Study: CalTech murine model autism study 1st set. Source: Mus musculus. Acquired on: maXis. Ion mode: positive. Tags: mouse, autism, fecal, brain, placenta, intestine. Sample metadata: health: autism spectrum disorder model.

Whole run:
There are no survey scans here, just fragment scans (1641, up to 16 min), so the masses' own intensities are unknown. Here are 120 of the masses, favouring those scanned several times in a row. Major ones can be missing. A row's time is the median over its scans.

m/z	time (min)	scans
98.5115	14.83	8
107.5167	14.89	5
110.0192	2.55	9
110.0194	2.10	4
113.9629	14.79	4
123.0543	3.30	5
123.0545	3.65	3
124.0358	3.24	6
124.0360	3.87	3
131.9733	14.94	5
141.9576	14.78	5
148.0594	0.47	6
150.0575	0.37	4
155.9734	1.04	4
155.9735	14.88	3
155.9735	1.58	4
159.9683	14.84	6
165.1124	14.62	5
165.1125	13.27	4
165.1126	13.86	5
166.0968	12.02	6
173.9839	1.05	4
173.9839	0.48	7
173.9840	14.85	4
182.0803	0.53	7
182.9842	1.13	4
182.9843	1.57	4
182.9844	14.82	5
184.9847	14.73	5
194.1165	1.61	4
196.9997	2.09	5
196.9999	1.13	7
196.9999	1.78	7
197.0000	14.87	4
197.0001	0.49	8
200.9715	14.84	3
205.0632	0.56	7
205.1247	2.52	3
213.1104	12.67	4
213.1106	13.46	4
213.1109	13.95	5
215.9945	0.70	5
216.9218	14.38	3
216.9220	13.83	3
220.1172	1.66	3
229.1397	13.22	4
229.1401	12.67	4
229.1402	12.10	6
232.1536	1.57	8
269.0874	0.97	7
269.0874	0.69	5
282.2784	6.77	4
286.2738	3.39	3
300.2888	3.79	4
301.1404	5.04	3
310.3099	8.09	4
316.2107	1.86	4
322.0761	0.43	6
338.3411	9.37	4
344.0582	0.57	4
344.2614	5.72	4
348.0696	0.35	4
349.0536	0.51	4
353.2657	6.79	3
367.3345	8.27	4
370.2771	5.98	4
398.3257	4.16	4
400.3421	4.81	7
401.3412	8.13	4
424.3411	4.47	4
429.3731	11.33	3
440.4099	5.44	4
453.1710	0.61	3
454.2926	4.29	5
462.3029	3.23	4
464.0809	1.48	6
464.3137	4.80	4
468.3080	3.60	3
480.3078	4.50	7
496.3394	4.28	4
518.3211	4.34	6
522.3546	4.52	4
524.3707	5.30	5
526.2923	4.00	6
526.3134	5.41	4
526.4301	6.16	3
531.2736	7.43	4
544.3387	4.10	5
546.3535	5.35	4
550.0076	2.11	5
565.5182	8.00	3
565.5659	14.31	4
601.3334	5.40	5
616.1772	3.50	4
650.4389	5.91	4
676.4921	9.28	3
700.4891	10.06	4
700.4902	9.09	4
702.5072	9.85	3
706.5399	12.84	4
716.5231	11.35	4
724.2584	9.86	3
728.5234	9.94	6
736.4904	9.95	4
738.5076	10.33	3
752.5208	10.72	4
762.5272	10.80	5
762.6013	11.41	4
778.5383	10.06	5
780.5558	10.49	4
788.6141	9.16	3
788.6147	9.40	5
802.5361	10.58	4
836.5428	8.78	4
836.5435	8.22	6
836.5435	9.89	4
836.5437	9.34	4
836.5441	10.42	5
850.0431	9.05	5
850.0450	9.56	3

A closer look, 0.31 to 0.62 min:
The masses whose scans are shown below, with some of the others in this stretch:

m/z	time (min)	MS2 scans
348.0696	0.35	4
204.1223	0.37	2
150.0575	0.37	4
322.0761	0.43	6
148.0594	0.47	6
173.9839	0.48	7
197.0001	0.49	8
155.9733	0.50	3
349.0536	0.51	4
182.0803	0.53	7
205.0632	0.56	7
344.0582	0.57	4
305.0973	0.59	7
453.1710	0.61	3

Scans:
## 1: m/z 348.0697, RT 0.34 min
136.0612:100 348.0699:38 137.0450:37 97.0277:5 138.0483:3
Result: Likely adenosine 5'-monophosphate, Nc1ncnc2c1ncn2C1OC(COP(=O)(O)O)C(O)C1O (C10H14N5O7P, [M+H]+). Confidence 0.81. Likely class: Purine nucleotides.
Annotated peaks:
97.0277: C5H5O2+
136.0612: C5H6N5+ protonated adenine
137.0450: C5H5N4O+
348.0699: C10H15N5O7P+ (precursor)
Possible structures for C10H14N5O7P [M+H]+ (probability):
adenosine 5'-monophosphate, Nc1ncnc2c1ncn2C1OC(COP(=O)(O)O)C(O)C1O: 81%
3'-AMP, Nc1ncnc2c1ncn2C1OC(CO)C(OP(=O)(O)O)C1O: 3%
none of these: 16%

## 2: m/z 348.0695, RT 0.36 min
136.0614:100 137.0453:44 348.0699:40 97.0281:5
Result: Likely adenosine 5'-monophosphate, Nc1ncnc2c1ncn2C1OC(COP(=O)(O)O)C(O)C1O (C10H14N5O7P, [M+H]+). Confidence 0.81. Likely class: Purine nucleotides.
Annotated peaks:
97.0281: C5H5O2+
348.0699: C10H15N5O7P+ (precursor)
Possible structures for C10H14N5O7P [M+H]+ (probability):
adenosine 5'-monophosphate, Nc1ncnc2c1ncn2C1OC(COP(=O)(O)O)C(O)C1O: 81%
3'-AMP, Nc1ncnc2c1ncn2C1OC(CO)C(OP(=O)(O)O)C1O: 3%
none of these: 16%

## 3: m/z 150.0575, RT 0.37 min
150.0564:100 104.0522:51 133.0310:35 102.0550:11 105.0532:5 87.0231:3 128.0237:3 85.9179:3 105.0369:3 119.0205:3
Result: Likely Methionine, CSCCC(N)C(=O)O (C5H11NO2S, [M+H]+). Confidence 0.89. Likely class: Carboxylic acids and derivatives.
Annotated peaks:
102.0550: C4H8NO2+
104.0522: C4H10NS+
105.0369: C4H9OS+
133.0310: C5H9O2S+
150.0564: C5H12NO2S+ (precursor)
Possible structures for C5H11NO2S [M+H]+ (probability):
Methionine, CSCCC(N)C(=O)O: 89%
none of these: 11%

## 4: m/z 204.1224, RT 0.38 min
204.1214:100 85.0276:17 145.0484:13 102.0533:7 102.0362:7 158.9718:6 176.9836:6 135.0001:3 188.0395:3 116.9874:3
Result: The ion is C9H18NO4+.

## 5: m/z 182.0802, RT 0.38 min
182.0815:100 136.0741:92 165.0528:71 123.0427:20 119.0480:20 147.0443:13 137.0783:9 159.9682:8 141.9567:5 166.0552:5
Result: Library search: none. Tentative formulas, best first: C9H12NO3+, score 0.92. The first would be C9H11NO3 as [M+H]+. Under C9H12NO3+: assigned ions: 165.0528 C9H9O3+, 136.0741 C8H10NO+, 123.0427 C7H7O2+, 119.0480 C8H7O+. Losses from the precursor: NH3 to 165.0528, CH2O2 to 136.0741.

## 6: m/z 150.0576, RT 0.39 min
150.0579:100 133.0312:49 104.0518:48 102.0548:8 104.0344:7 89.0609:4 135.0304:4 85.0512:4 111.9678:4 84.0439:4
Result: Likely Methionine, CSCCC(N)C(=O)O (C5H11NO2S, [M+H]+). Confidence 0.89. Likely class: Carboxylic acids and derivatives.
Annotated peaks:
84.0439: C4H6NO+
102.0548: C4H8NO2+
104.0518: C4H10NS+
133.0312: C5H9O2S+
150.0579: C5H12NO2S+ (precursor)
Possible structures for C5H11NO2S [M+H]+ (probability):
Methionine, CSCCC(N)C(=O)O: 89%
none of these: 11%

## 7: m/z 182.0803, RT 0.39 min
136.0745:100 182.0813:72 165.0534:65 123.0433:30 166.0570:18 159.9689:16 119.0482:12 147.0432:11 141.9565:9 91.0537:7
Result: Tyrosine, NC(Cc1ccc(O)cc1)C(=O)O; C9H11NO3, [M+H]+. No standard was run. Confidence 0.91. Likely class: Carboxylic acids and derivatives. This scan alone may not settle the call.
Annotated peaks:
91.0537: C7H7+ benzyl/tropylium
119.0482: C8H7O+
123.0433: C7H7O2+
136.0745: C8H10NO+ tyrosine immonium
147.0432: C9H7O2+
165.0534: C9H9O3+
182.0813: C9H12NO3+ (precursor)
Possible structures for C9H11NO3 [M+H]+ (probability):
Tyrosine, NC(Cc1ccc(O)cc1)C(=O)O: 91%
none of these: 9%

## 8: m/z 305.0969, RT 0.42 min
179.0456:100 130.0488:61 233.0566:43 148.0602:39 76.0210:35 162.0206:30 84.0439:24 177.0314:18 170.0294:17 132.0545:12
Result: The ion is C11H17N2O8+. This scan alone may not settle the call.

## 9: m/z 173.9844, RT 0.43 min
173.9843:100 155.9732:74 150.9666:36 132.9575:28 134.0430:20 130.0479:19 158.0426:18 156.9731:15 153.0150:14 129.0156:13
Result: Best ion formula, uncertain: C5H4NO4S+. This scan alone may not settle the call.

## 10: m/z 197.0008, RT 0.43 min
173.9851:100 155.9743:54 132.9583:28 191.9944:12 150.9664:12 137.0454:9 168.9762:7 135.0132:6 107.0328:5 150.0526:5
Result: Likely inorganic or metal-containing ion. Confidence 0.80.

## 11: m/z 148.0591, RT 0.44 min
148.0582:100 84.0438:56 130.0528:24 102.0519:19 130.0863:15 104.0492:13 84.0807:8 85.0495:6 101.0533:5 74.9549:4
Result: Best ion formula, uncertain: C5H10NO4+. This scan alone may not settle the call.

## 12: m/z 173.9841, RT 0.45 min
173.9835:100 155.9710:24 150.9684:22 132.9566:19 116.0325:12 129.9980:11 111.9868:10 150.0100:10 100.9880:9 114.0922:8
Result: Best ion formula, uncertain: C5H4NO4S+. This scan alone may not settle the call.

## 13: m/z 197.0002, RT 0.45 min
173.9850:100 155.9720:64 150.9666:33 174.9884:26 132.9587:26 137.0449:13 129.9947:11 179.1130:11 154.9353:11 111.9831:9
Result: Likely inorganic or metal-containing ion. Confidence 0.80.

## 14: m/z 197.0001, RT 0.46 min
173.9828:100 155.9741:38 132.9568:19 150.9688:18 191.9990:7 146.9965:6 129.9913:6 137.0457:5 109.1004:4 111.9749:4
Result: Likely inorganic or metal-containing ion. Confidence 0.80.

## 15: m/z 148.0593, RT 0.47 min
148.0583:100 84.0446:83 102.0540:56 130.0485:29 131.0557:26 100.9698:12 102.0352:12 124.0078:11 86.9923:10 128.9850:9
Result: Likely glutamic acid, NC(CCC(=O)O)C(=O)O (C5H9NO4, [M+H]+). Confidence 0.89. Likely class: Carboxylic acids and derivatives.
Annotated peaks:
84.0446: C4H6NO+
102.0540: C4H8NO2+
130.0485: C5H8NO3+
148.0583: C5H10NO4+ (precursor)
Possible structures for C5H9NO4 [M+H]+ (probability):
glutamic acid, NC(CCC(=O)O)C(=O)O: 89%
none of these: 11%

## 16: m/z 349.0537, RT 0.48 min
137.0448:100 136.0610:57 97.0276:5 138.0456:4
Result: Tentatively Inosine-5'-monophosphate, O=c1nc[nH]c2c1ncn2C1OC(COP(=O)(O)O)C(O)C1O (C10H13N4O8P, [M+H]+). Confidence 0.68. Likely class: Purine nucleotides.
Annotated peaks:
97.0276: C5H5O2+
136.0610: C7H8N2O+•
137.0448: C5H5N4O+
Possible structures for C10H13N4O8P [M+H]+ (probability):
Inosine-5'-monophosphate, O=c1nc[nH]c2c1ncn2C1OC(COP(=O)(O)O)C(O)C1O: 68%
none of these: 32%

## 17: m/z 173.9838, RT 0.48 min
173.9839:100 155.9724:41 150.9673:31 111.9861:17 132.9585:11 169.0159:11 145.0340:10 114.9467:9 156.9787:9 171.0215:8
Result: Likely inorganic or metal-containing ion. Confidence 0.80.

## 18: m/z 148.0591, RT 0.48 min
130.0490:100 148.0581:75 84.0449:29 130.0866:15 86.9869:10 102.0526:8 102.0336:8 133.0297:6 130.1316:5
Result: Tentatively glutamic acid, NC(CCC(=O)O)C(=O)O (C5H9NO4, [M+H]+). This scan alone may not settle the call. Confidence 0.57.
Annotated peaks:
84.0449: C4H6NO+
130.0490: C5H8NO3+
148.0581: C5H10NO4+ (precursor)
Possible structures for C5H9NO4 [M+H]+ (probability):
glutamic acid, NC(CCC(=O)O)C(=O)O: 57%
none of these: 43%

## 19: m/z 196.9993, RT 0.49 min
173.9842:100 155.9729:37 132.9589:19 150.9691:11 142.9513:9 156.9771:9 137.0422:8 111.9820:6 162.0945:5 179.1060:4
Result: Likely inorganic or metal-containing ion. Confidence 0.80.

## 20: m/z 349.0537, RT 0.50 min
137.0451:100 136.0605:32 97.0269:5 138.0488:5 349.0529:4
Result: Tentatively Inosine-5'-monophosphate, O=c1nc[nH]c2c1ncn2C1OC(COP(=O)(O)O)C(O)C1O (C10H13N4O8P, [M+H]+). Confidence 0.68. Likely class: Purine nucleotides.
Annotated peaks:
97.0269: C5H5O2+
136.0605: C4H10NO4+
137.0451: C5H5N4O+
349.0529: C10H14N4O8P+ (precursor)
Possible structures for C10H13N4O8P [M+H]+ (probability):
Inosine-5'-monophosphate, O=c1nc[nH]c2c1ncn2C1OC(COP(=O)(O)O)C(O)C1O: 68%
none of these: 32%

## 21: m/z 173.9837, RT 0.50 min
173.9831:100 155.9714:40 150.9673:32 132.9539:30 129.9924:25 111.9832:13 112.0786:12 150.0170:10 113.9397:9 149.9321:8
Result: Best ion formula, uncertain: C5H4NO4S+. This scan alone may not settle the call.

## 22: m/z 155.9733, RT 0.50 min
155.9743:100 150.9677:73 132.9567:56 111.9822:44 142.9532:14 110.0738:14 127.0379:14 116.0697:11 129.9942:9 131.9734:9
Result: Likely inorganic or metal-containing ion. Confidence 0.80.

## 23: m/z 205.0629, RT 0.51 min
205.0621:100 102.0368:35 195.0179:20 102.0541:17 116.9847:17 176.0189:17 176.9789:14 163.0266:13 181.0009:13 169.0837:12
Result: The ion is C7H13N2O3S+. This scan alone may not settle the call.

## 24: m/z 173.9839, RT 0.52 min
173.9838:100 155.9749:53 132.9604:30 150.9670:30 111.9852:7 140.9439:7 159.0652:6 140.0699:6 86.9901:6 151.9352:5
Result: Likely inorganic or metal-containing ion. Confidence 0.80.

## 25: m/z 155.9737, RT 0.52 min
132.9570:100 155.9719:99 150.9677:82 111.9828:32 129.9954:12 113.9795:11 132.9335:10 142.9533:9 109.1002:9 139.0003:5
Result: Likely inorganic or metal-containing ion. Confidence 0.80.

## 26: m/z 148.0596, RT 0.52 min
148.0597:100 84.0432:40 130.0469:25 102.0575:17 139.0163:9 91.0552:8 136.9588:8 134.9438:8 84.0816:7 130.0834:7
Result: The ion is C5H10NO4+. This scan alone may not settle the call.

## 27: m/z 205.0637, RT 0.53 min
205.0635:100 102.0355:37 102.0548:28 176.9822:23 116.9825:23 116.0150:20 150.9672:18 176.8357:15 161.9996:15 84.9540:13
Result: Best ion formula, uncertain: C7H13N2O3S+.

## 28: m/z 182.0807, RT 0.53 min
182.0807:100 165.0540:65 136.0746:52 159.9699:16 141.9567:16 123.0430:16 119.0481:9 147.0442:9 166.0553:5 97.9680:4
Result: Tyrosine, NC(Cc1ccc(O)cc1)C(=O)O; C9H11NO3, [M+H]+. No standard was run. Confidence 0.91. Likely class: Carboxylic acids and derivatives. This scan alone may not settle the call.
Annotated peaks:
119.0481: C8H7O+
123.0430: C7H7O2+
136.0746: C8H10NO+ tyrosine immonium
165.0540: C9H9O3+
182.0807: C9H12NO3+ (precursor)
Possible structures for C9H11NO3 [M+H]+ (probability):
Tyrosine, NC(Cc1ccc(O)cc1)C(=O)O: 91%
none of these: 9%

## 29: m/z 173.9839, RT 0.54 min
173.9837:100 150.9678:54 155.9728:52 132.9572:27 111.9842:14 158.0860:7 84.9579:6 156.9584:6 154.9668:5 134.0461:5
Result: Likely inorganic or metal-containing ion. Confidence 0.80.

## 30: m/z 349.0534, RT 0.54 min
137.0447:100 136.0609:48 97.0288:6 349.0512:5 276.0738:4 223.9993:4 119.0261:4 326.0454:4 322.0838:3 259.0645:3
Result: Tentatively Inosine-5'-monophosphate, O=c1nc[nH]c2c1ncn2C1OC(COP(=O)(O)O)C(O)C1O (C10H13N4O8P, [M+H]+). Confidence 0.65. Likely class: Purine nucleotides.
Annotated peaks:
97.0288: C5H5O2+
136.0609: C7H8N2O+•
137.0447: C5H5N4O+
349.0512: C10H14N4O8P+ (precursor)
Possible structures for C10H13N4O8P [M+H]+ (probability):
Inosine-5'-monophosphate, O=c1nc[nH]c2c1ncn2C1OC(COP(=O)(O)O)C(O)C1O: 65%
none of these: 35%

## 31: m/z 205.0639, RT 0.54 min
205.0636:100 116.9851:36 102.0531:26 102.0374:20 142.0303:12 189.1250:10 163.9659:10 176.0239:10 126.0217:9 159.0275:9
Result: The ion is C7H13N2O3S+. This scan alone may not settle the call.

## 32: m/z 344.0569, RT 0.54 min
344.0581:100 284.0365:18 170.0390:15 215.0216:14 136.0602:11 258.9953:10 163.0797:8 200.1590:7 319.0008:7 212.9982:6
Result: Best ion formula, uncertain: C11H15NNaO10+. This scan alone may not settle the call.

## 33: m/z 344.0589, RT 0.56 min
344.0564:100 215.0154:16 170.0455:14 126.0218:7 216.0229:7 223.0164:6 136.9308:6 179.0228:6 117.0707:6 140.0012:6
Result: Best ion formula, uncertain: C11H15NNaO10+. This scan alone may not settle the call.

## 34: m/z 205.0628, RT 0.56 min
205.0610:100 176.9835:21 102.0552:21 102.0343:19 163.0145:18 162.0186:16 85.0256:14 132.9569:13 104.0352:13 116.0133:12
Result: The ion is C7H13N2O3S+. This scan alone may not settle the call.

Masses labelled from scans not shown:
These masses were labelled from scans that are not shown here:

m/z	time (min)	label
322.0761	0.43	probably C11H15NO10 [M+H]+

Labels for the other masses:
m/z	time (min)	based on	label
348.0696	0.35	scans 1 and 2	likely adenosine 5'-monophosphate, C10H14N5O7P [M+H]+
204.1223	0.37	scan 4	probably C9H18NO4+
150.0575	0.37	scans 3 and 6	likely Methionine, C5H11NO2S [M+H]+
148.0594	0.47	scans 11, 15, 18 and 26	likely glutamic acid, C5H9NO4 [M+H]+
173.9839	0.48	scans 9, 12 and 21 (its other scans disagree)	tentatively C5H4NO4S+
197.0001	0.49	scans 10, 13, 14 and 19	probably an inorganic or metal-containing ion
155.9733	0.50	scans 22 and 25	probably an inorganic or metal-containing ion
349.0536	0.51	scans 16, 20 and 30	tentatively Inosine-5'-monophosphate, C10H13N4O8P [M+H]+
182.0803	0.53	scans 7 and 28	likely Tyrosine, C9H11NO3 [M+H]+
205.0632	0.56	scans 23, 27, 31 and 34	probably C7H13N2O3S+
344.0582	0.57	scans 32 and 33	tentatively C11H15NNaO10+
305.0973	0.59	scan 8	probably C11H17N2O8+
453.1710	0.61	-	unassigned